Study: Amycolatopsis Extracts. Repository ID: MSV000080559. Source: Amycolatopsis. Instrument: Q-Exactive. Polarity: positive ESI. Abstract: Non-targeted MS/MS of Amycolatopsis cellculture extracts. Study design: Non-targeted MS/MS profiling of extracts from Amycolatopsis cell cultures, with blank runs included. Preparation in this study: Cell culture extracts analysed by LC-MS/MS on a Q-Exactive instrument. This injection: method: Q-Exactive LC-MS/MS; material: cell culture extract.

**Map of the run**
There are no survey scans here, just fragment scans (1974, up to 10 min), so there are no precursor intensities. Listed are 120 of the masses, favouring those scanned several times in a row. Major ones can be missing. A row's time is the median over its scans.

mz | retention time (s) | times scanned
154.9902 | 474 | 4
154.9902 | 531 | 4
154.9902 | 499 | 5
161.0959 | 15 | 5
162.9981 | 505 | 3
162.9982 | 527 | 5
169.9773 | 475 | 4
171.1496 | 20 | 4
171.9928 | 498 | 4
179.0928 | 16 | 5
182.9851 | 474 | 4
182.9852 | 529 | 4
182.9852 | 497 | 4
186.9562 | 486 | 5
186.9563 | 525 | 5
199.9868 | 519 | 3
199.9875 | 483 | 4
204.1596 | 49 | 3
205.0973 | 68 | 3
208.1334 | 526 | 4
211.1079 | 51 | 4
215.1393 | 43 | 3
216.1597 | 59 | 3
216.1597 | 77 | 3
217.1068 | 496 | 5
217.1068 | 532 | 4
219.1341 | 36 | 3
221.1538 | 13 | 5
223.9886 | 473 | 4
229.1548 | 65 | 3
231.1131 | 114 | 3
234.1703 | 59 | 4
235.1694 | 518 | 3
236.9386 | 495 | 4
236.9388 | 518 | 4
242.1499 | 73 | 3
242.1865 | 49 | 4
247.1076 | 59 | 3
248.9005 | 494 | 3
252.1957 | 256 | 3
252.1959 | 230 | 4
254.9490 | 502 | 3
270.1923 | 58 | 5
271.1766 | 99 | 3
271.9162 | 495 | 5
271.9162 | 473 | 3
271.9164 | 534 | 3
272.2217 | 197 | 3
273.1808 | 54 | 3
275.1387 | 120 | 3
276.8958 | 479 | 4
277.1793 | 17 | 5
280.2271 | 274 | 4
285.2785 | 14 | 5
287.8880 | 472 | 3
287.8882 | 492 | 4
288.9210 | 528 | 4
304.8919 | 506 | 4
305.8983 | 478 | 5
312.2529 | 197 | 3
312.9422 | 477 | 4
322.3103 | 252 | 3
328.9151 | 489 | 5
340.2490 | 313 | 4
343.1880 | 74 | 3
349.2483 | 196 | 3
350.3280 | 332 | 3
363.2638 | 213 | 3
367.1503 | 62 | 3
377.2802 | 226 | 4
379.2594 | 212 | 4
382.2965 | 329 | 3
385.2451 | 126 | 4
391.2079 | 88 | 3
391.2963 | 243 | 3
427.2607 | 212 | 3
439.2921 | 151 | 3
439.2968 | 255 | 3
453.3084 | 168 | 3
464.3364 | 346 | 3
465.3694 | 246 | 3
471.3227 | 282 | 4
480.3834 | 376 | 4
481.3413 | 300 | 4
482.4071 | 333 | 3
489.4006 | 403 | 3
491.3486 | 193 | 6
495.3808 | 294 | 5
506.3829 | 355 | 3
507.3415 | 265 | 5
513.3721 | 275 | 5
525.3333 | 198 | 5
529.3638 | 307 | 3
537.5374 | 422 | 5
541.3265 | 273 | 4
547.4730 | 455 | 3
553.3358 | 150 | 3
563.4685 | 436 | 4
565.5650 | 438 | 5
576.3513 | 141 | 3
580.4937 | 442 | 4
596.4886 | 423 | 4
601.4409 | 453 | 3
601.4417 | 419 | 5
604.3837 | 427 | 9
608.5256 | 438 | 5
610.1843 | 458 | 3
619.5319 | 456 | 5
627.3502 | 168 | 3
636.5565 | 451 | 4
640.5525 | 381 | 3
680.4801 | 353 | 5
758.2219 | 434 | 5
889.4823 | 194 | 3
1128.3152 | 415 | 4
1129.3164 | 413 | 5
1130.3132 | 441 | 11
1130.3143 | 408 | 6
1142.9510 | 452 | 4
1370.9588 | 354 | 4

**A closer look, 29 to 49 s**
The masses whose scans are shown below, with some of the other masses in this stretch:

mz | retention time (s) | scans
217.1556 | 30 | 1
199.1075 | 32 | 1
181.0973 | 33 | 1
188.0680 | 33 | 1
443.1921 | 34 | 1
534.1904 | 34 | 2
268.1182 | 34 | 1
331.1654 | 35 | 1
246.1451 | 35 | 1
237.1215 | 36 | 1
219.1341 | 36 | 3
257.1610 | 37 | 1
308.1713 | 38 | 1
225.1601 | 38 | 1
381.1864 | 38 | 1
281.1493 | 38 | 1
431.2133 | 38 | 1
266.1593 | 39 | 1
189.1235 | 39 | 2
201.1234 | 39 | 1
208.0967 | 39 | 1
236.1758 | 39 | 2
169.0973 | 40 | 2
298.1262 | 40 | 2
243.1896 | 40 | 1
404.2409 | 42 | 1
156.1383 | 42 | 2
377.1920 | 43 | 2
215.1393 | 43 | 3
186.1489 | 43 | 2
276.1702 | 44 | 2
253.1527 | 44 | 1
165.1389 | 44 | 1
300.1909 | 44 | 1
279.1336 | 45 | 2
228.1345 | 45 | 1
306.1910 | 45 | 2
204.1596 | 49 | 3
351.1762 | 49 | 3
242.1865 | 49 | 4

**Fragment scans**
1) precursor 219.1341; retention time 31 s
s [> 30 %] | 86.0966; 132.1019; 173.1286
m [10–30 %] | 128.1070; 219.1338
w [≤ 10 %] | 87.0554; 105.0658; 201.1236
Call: Serylleucine, C9H18N2O4, [M+H]+, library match (level 2). SMILES CC(C)CC(NC(=O)C(N)CO)C(=O)O Regioisomers cannot be ruled out by MS2. Class: Carboxylic acids and derivatives.
Peak formulas, by exact mass:
- 219.1338: precursor
- 201.1236: C9H17N2O3+ (loss of H2O)
- 173.1286: C8H17N2O2+ (loss of CH2O2)
- 132.1019: C6H14NO2+ (loss of C3H5NO2)
- 87.0554: C3H7N2O+
- 86.0966: C5H12N+

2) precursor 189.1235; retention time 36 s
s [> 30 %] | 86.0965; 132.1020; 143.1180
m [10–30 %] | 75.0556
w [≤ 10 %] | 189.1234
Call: Ion C8H17N2O3+, likely [M+H]+ of C8H16N2O3; structure open. Class: Carboxylic acids and derivatives.
Ranked candidates for C8H16N2O3 [M+H]+:
- 16% Gly-Ile, CCC(C)C(NC(=O)CN)C(=O)O
- 12% Gly-Leu, CC(C)CC(NC(=O)CN)C(=O)O
- 72% something else
Peak formulas, by exact mass:
- 189.1234: precursor
- 143.1180: C7H15N2O+ (loss of CH2O2)
- 132.1020: C6H14NO2+ (loss of C2H3NO)
- 86.0965: C5H12N+
- 75.0556: C2H7N2O+

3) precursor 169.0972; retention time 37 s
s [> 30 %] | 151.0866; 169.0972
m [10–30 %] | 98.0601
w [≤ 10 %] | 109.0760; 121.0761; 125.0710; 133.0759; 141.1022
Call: Composition C8H13N2O2+; not identified further.
Peak formulas, by exact mass:
- 169.0972: precursor
- 151.0866: C8H11N2O+ (loss of H2O)
- 141.1022: C7H13N2O+ (loss of CO)
- 133.0759: C8H9N2+ (loss of 2 H2O)
- 125.0710: C6H9N2O+ (loss of C2H4O)
- 121.0761: C7H9N2+ (loss of CH4O2)
- 109.0760: C6H9N2+ (loss of C2H4O2)
- 98.0601: C5H8NO+ (loss of C3H5NO)

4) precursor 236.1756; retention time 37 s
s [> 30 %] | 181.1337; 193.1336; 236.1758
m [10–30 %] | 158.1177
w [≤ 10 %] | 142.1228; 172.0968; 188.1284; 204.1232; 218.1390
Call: Ion C13H22N3O+, likely [M+H]+ of C13H21N3O; structure open.
Peak formulas, by exact mass:
- 236.1758: precursor
- 193.1336: C11H17N2O+ (loss of C2H5N)
- 181.1337: C10H17N2O+ (loss of C3H5N)
- 142.1228: C8H16NO+ (loss of C5H6N2)

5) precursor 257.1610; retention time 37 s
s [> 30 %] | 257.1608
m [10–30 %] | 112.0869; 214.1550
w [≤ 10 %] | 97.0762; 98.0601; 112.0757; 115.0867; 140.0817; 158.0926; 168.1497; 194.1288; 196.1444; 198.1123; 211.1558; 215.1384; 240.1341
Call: Ion C11H21N4O3+, likely [M+H]+ of C11H20N4O3; structure open.
Peak formulas, by exact mass:
- 257.1608: precursor
- 240.1341: C11H18N3O3+ (loss of NH3)
- 215.1384: C10H19N2O3+ (loss of CH2N2)
- 214.1550: C10H20N3O2+ (loss of HNCO)
- 211.1558: C10H19N4O+ (loss of CH2O2)
- 198.1123: C10H16NO3+ (loss of CH5N3)
- 196.1444: C10H18N3O+ (loss of CH3NO2)
- 194.1288: C10H16N3O+ (loss of CH5NO2)
- 168.1497: C9H18N3+ (loss of C2H3NO3)
- 158.0926: C6H12N3O2+ (loss of C5H9NO)
- 140.0817: C6H10N3O+
- 115.0867: C5H11N2O+
- 112.0869: C5H10N3+
- 112.0757: C6H10NO+
- 98.0601: C5H8NO+
- 97.0762: C5H9N2+

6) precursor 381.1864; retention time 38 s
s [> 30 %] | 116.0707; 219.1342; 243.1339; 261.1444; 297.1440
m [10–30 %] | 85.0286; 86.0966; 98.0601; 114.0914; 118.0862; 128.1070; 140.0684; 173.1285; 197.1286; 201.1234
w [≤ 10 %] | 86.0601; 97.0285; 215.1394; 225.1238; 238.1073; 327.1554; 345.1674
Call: Ion C15H29N2O9+, likely [M+H]+ of C15H28N2O9; structure open.
Peak formulas, by exact mass:
- 345.1674: C15H25N2O7+ (loss of 2 H2O)
- 327.1554: C15H23N2O6+ (loss of 3 H2O)
- 297.1440: C14H21N2O5+
- 261.1444: C11H21N2O5+
- 243.1339: C11H19N2O4+
- 238.1073: C12H16NO4+
- 219.1342: C9H19N2O4+
- 215.1394: C10H19N2O3+
- 201.1234: C9H17N2O3+
- 197.1286: C10H17N2O2+
- 173.1285: C8H17N2O2+
- 128.1070: C7H14NO+
- 118.0862: C5H12NO2+
- 116.0707: C5H10NO2+
- 114.0914: C6H12NO+
- 98.0601: C5H8NO+
- 97.0285: C5H5O2+
- 86.0966: C5H12N+
- 86.0601: C4H8NO+
- 85.0286: C4H5O2+

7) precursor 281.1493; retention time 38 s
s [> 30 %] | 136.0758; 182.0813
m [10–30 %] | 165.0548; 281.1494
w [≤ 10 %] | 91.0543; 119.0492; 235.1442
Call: Composition C14H21N2O4+; not identified further. Class: Carboxylic acids and derivatives.
Peak formulas, by exact mass:
- 281.1494: precursor
- 235.1442: C13H19N2O2+ (loss of CH2O2)
- 182.0813: C9H12NO3+ (loss of C5H9NO)
- 165.0548: C9H9O3+
- 136.0758: C8H10NO+
- 119.0492: C8H7O+

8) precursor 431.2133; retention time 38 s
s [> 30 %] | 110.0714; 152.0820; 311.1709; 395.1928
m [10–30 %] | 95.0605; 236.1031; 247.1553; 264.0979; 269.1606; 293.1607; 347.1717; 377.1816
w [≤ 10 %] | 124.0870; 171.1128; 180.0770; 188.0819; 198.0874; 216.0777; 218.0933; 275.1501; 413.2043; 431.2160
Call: Ion C18H31N4O8+, likely [M+H]+ of C18H30N4O8; structure open. Class: Carboxylic acids and derivatives.
Ranked candidates for C18H30N4O8 [M+H]+:
- 10% CC(C)CC(NC(=O)C(Cc1c[nH]cn1)NCC1(O)OC(CO)C(O)C1O)C(=O)O (in silico)
- 6% CC(C)CC(NC(=O)C(Cc1cnc[nH]1)NC1OC(CO)C(O)C(O)C1O)C(=O)O
- 84% something else
Peak formulas, by exact mass:
- 431.2160: precursor
- 413.2043: C18H29N4O7+ (loss of H2O)
- 395.1928: C18H27N4O6+ (loss of 2 H2O)
- 377.1816: C18H25N4O5+ (loss of 3 H2O)
- 275.1501: C13H23O6+
- 269.1606: C12H21N4O3+
- 264.0979: C14H16O5+•
- 236.1031: C11H14N3O3+
- 218.0933: C11H12N3O2+
- 216.0777: C11H10N3O2+
- 198.0874: C8H12N3O3+
- 188.0819: C10H10N3O+
- 180.0770: C8H10N3O2+
- 171.1128: C8H15N2O2+
- 152.0820: C7H10N3O+
- 124.0870: C6H10N3+
- 110.0714: C5H8N3+
- 95.0605: C5H7N2+

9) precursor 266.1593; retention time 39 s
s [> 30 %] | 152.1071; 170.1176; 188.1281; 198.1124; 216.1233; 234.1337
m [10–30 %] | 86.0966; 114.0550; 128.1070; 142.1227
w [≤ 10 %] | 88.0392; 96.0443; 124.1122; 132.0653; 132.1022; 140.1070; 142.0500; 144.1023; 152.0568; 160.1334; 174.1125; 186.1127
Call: Tentative composition C11H24NO6+.
Peak formulas, by exact mass:
- 234.1337: C10H20NO5+ (loss of CH4O)
- 216.1233: C10H18NO4+
- 198.1124: C10H16NO3+
- 188.1281: C9H18NO3+ (loss of C2H6O3)
- 174.1125: C8H16NO3+ (loss of C3H8O3)
- 170.1176: C9H16NO2+
- 160.1334: C8H18NO2+
- 152.1071: C9H14NO+
- 142.1227: C8H16NO+
- 142.0500: C6H8NO3+
- 132.1022: C6H14NO2+
- 132.0653: C5H10NO3+
- 128.1070: C7H14NO+
- 124.1122: C8H14N+
- 114.0550: C5H8NO2+
- 96.0443: C5H6NO+
- 86.0966: C5H12N+

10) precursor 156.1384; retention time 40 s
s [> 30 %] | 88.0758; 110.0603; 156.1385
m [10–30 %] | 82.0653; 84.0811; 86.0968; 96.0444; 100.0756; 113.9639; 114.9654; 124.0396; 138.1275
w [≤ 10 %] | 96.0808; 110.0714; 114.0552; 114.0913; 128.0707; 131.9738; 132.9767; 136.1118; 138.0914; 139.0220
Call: Ion C9H18NO+, likely [M+H]+ of C9H17NO; structure open.

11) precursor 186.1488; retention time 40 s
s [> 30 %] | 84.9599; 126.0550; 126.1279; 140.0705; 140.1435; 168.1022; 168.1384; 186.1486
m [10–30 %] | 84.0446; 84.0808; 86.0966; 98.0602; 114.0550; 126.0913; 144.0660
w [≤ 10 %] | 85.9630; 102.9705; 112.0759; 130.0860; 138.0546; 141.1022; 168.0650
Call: Ion C10H20NO2+, likely [M+H]+ of C10H19NO2; structure open.
Peak formulas, by exact mass:
- 186.1486: precursor
- 168.1384: C10H18NO+ (loss of H2O)
- 140.1435: C9H18N+ (loss of CH2O2)
- 130.0860: C6H12NO2+ (loss of C4H8)
- 126.1279: C8H16N+ (loss of C2H4O2)
- 126.0913: C7H12NO+ (loss of C3H8O)
- 114.0550: C5H8NO2+ (loss of C5H12)
- 112.0759: C6H10NO+ (loss of C4H10O)
- 98.0602: C5H8NO+ (loss of C5H12O)
- 86.0966: C5H12N+
- 84.0808: C5H10N+
- 84.0446: C4H6NO+

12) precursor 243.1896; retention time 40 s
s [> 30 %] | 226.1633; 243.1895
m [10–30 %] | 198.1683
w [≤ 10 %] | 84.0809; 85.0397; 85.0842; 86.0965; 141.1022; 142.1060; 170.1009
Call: Tentative composition C12H24N3O2+. The selected precursor is its M+1 isotope peak.

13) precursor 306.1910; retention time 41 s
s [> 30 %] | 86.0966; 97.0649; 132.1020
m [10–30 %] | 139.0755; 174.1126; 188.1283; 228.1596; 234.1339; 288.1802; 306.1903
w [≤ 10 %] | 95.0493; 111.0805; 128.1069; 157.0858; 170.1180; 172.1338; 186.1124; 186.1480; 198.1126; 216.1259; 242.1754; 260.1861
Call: Ion C14H28NO6+, likely [M+H]+ of C14H27NO6; structure open. Class: Carboxylic acids and derivatives.
Peak formulas, by exact mass:
- 306.1903: precursor
- 288.1802: C14H26NO5+ (loss of H2O)
- 260.1861: C13H26NO4+ (loss of CH2O2)
- 242.1754: C13H24NO3+ (loss of CH2O2 + H2O)
- 234.1339: C10H20NO5+ (loss of C4H8O)
- 228.1596: C12H22NO3+ (loss of C2H6O3)
- 188.1283: C9H18NO3+
- 186.1480: C10H20NO2+
- 186.1124: C9H16NO3+
- 174.1126: C8H16NO3+
- 172.1338: C9H18NO2+
- 170.1180: C9H16NO2+
- 157.0858: C8H13O3+
- 139.0755: C8H11O2+
- 132.1020: C6H14NO2+
- 128.1069: C7H14NO+
- 97.0649: C6H9O+
- 95.0493: C6H7O+
- 86.0966: C5H12N+

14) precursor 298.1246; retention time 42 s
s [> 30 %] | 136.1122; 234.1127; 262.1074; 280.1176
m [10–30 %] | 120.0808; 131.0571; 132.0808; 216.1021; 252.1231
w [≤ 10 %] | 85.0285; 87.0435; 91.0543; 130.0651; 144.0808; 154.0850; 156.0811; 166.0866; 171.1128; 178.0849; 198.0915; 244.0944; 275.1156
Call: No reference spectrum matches. No formula scored well. Small ions: 156.0811 C11H10N+, 144.0808 C10H10N+, 136.1122 C9H14N+, 132.0808 C9H10N+, 130.0651 C9H8N+, 120.0808 C8H10N+, 91.0543 C7H7+, 85.0285 C4H5O2+. Possible markers: 120.0808 (phenylalanine immonium).

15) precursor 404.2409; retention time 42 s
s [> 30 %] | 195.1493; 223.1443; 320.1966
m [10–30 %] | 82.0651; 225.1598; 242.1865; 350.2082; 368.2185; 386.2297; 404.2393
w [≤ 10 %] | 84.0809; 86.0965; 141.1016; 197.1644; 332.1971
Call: Ion C18H34N3O7+, likely [M+H]+ of C18H33N3O7; structure open. Class: Carboxylic acids and derivatives.
Peak formulas, by exact mass:
- 404.2393: precursor
- 386.2297: C18H32N3O6+ (loss of H2O)
- 368.2185: C18H30N3O5+ (loss of 2 H2O)
- 350.2082: C18H28N3O4+ (loss of 3 H2O)
- 332.1971: C18H26N3O3+
- 320.1966: C17H26N3O3+
- 242.1865: C12H24N3O2+
- 225.1598: C12H21N2O2+
- 223.1443: C12H19N2O2+
- 197.1644: C11H21N2O+
- 195.1493: C11H19N2O+
- 86.0965: C5H12N+
- 84.0809: C5H10N+
- 82.0651: C5H8N+

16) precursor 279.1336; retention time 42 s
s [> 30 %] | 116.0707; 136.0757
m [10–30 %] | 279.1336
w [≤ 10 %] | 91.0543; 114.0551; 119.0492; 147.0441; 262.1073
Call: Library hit: tyrosyl-proline; C14H18N2O4; [M+H]+; NC(Cc1ccc(O)cc1)C(=O)N1CCCC1C(=O)O.
Peak formulas, by exact mass:
- 279.1336: precursor
- 262.1073: C14H16NO4+ (loss of NH3)
- 147.0441: C9H7O2+
- 136.0757: C8H10NO+ tyrosine immonium
- 119.0492: C8H7O+
- 116.0707: C5H10NO2+
- 114.0551: C5H8NO2+
- 91.0543: C7H7+ benzyl/tropylium

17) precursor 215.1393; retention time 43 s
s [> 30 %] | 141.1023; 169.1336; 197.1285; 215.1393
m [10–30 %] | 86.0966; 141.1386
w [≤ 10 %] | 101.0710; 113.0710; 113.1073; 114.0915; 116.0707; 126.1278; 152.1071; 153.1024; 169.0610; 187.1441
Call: Composition C10H19N2O3+; not identified further.
Peak formulas, by exact mass:
- 215.1393: precursor
- 197.1285: C10H17N2O2+ (loss of H2O)
- 187.1441: C9H19N2O2+ (loss of CO)
- 169.1336: C9H17N2O+ (loss of CH2O2)
- 141.1386: C8H17N2+ (loss of C2H2O3)
- 141.1023: C7H13N2O+ (loss of C3H6O2)
- 126.1278: C8H16N+ (loss of C2H3NO3)
- 116.0707: C5H10NO2+ (loss of C5H9NO)
- 114.0915: C6H12NO+
- 113.0710: C5H9N2O+
- 86.0966: C5H12N+

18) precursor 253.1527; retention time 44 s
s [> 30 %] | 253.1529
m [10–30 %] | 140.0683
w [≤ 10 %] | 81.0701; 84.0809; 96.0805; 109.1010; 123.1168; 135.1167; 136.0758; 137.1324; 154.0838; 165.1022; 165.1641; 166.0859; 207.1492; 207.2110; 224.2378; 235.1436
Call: Ion C11H22N2NaO3+, likely [M+Na]+ of C11H22N2O3; structure open. Class: Carboxylic acids and derivatives.
Peak formulas, by exact mass:
- 253.1529: precursor
- 166.0859: C9H12NO2+
- 165.1022: C9H13N2O+
- 154.0838: C6H13NNaO2+ (loss of C5H9NO)
- 140.0683: C5H11NNaO2+
- 137.1324: C10H17+
- 123.1168: C9H15+
- 109.1010: C8H13+
- 96.0805: C6H10N+
- 84.0809: C5H10N+
- 81.0701: C6H9+

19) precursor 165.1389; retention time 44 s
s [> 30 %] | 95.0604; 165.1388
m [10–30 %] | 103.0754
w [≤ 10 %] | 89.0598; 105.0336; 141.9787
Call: Tentative composition C10H17N2+.
Peak formulas, by exact mass:
- 165.1388: precursor
- 95.0604: C5H7N2+ (loss of C5H10)

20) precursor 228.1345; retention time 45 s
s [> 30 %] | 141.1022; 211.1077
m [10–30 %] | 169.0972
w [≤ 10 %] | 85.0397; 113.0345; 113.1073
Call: Ion C10H18N3O3+, likely [M+H]+ of C10H17N3O3; structure open.
Ranked candidates for C10H17N3O3 [M+H]+:
- 39% Cordycedipeptide A, CCC(C)C1NC(=O)C(CC(N)=O)NC1=O
- 20% CC(C)CC1NC(=O)C(CC(N)=O)NC1=O
- 41% something else
Peak formulas, by exact mass:
- 211.1077: C10H15N2O3+ (loss of NH3)
- 169.0972: C8H13N2O2+ (loss of C2H5NO)
- 141.1022: C7H13N2O+ (loss of C3H5NO2)
- 113.1073: C6H13N2+
- 113.0345: C4H5N2O2+
- 85.0397: C3H5N2O+

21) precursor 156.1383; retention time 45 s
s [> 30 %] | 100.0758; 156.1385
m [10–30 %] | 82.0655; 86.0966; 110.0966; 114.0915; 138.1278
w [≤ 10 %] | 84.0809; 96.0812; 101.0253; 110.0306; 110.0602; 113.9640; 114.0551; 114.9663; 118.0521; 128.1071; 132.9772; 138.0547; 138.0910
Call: Composition C9H18NO+; not identified further.
Peak formulas, by exact mass:
- 156.1385: precursor
- 138.1278: C9H16N+ (loss of H2O)
- 114.0915: C6H12NO+ (loss of C3H6)
- 110.0966: C7H12N+ (loss of C2H6O)
- 100.0758: C5H10NO+ (loss of C4H8)
- 96.0812: C6H10N+ (loss of C3H8O)
- 86.0966: C5H12N+ (loss of C4H6O)
- 84.0809: C5H10N+ (loss of C4H8O)
- 82.0655: C5H8N+ (loss of C4H10O)

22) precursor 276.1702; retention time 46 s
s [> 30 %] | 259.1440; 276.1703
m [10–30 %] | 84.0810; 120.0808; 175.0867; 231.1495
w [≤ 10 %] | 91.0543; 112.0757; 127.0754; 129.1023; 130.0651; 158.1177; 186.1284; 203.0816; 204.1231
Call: Composition C15H22N3O2+; not identified further.
Ranked candidates for C15H21N3O2 [M+H]+:
- 41% 3-(4-aminobutyl)-6-benzylpiperazine-2,5-dione, NCCCCC1NC(=O)C(Cc2ccccc2)NC1=O
- 59% something else
Peak formulas, by exact mass:
- 276.1703: precursor
- 259.1440: C15H19N2O2+ (loss of NH3)
- 231.1495: C14H19N2O+ (loss of CH3NO)
- 203.0816: C11H11N2O2+ (loss of C4H11N)
- 186.1284: C13H16N+ (loss of C2H6N2O2)
- 175.0867: C10H11N2O+
- 158.1177: C8H16NO2+
- 129.1023: C6H13N2O+
- 127.0754: C7H11O2+
- 120.0808: C8H10N+
- 112.0757: C6H10NO+
- 91.0543: C7H7+
- 84.0810: C5H10N+

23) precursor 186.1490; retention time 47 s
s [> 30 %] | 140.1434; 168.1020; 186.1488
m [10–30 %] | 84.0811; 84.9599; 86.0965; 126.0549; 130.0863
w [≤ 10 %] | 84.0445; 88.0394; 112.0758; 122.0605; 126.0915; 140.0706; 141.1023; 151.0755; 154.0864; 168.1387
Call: Ion C10H20NO2+, likely [M+H]+ of C10H19NO2; structure open.

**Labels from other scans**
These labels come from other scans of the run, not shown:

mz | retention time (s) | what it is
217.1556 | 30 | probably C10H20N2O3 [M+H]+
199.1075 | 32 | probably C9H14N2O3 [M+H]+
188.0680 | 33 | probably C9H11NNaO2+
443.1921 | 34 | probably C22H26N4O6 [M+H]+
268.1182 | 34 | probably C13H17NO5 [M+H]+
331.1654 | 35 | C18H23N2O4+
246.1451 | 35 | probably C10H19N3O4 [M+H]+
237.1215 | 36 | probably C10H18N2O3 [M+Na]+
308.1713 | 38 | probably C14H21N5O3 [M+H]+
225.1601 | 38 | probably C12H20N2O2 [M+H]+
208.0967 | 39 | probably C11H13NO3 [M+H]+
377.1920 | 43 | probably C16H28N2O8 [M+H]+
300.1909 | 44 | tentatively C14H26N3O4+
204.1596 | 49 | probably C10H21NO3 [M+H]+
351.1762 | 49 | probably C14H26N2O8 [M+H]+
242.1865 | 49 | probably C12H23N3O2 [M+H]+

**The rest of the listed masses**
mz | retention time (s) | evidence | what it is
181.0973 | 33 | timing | probably [M+H-H2O]+ of the molecule that gives 199.1075 (C9H14N2O3)
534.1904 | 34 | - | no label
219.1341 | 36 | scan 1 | putatively Serylleucine or an isomer, C9H18N2O4 [M+H]+
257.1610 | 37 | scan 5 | probably C11H20N4O3 [M+H]+
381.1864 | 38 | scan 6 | probably C15H28N2O9 [M+H]+
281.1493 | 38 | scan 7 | C14H21N2O4+
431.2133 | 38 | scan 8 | probably C18H30N4O8 [M+H]+
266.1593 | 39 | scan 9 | tentatively C11H24NO6+
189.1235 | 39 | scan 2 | probably C8H16N2O3 [M+H]+
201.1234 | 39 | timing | probably [M+H-H2O]+ of the molecule that gives 219.1341 (putatively Serylleucine or an isomer)
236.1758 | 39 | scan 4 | probably C13H21N3O [M+H]+
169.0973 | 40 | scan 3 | C8H13N2O2+
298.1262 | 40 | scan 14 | no label
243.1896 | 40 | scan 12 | perhaps an isotope peak of C12H24N3O2+
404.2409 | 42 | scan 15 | probably C18H33N3O7 [M+H]+
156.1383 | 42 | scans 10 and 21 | probably C9H17NO [M+H]+
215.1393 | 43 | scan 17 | C10H19N2O3+
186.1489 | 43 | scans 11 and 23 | probably C10H19NO2 [M+H]+
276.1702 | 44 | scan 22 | C15H22N3O2+
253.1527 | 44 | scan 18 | probably C11H22N2O3 [M+Na]+
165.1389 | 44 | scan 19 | tentatively C10H17N2+
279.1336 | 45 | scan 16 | putatively tyrosyl-proline, C14H18N2O4 [M+H]+
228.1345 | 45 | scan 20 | probably C10H17N3O3 [M+H]+
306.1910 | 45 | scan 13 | probably C14H27NO6 [M+H]+

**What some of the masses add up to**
- At 32 s, 2 masses probably come from one molecule, C9H14N2O3: 199.1075 [M+H]+ and 181.0973 [M+H-H2O]+.
- At 36 s, 2 masses probably come from one molecule, putatively Serylleucine or an isomer (C9H18N2O4): 219.1341 [M+H]+ and 201.1234 [M+H-H2O]+.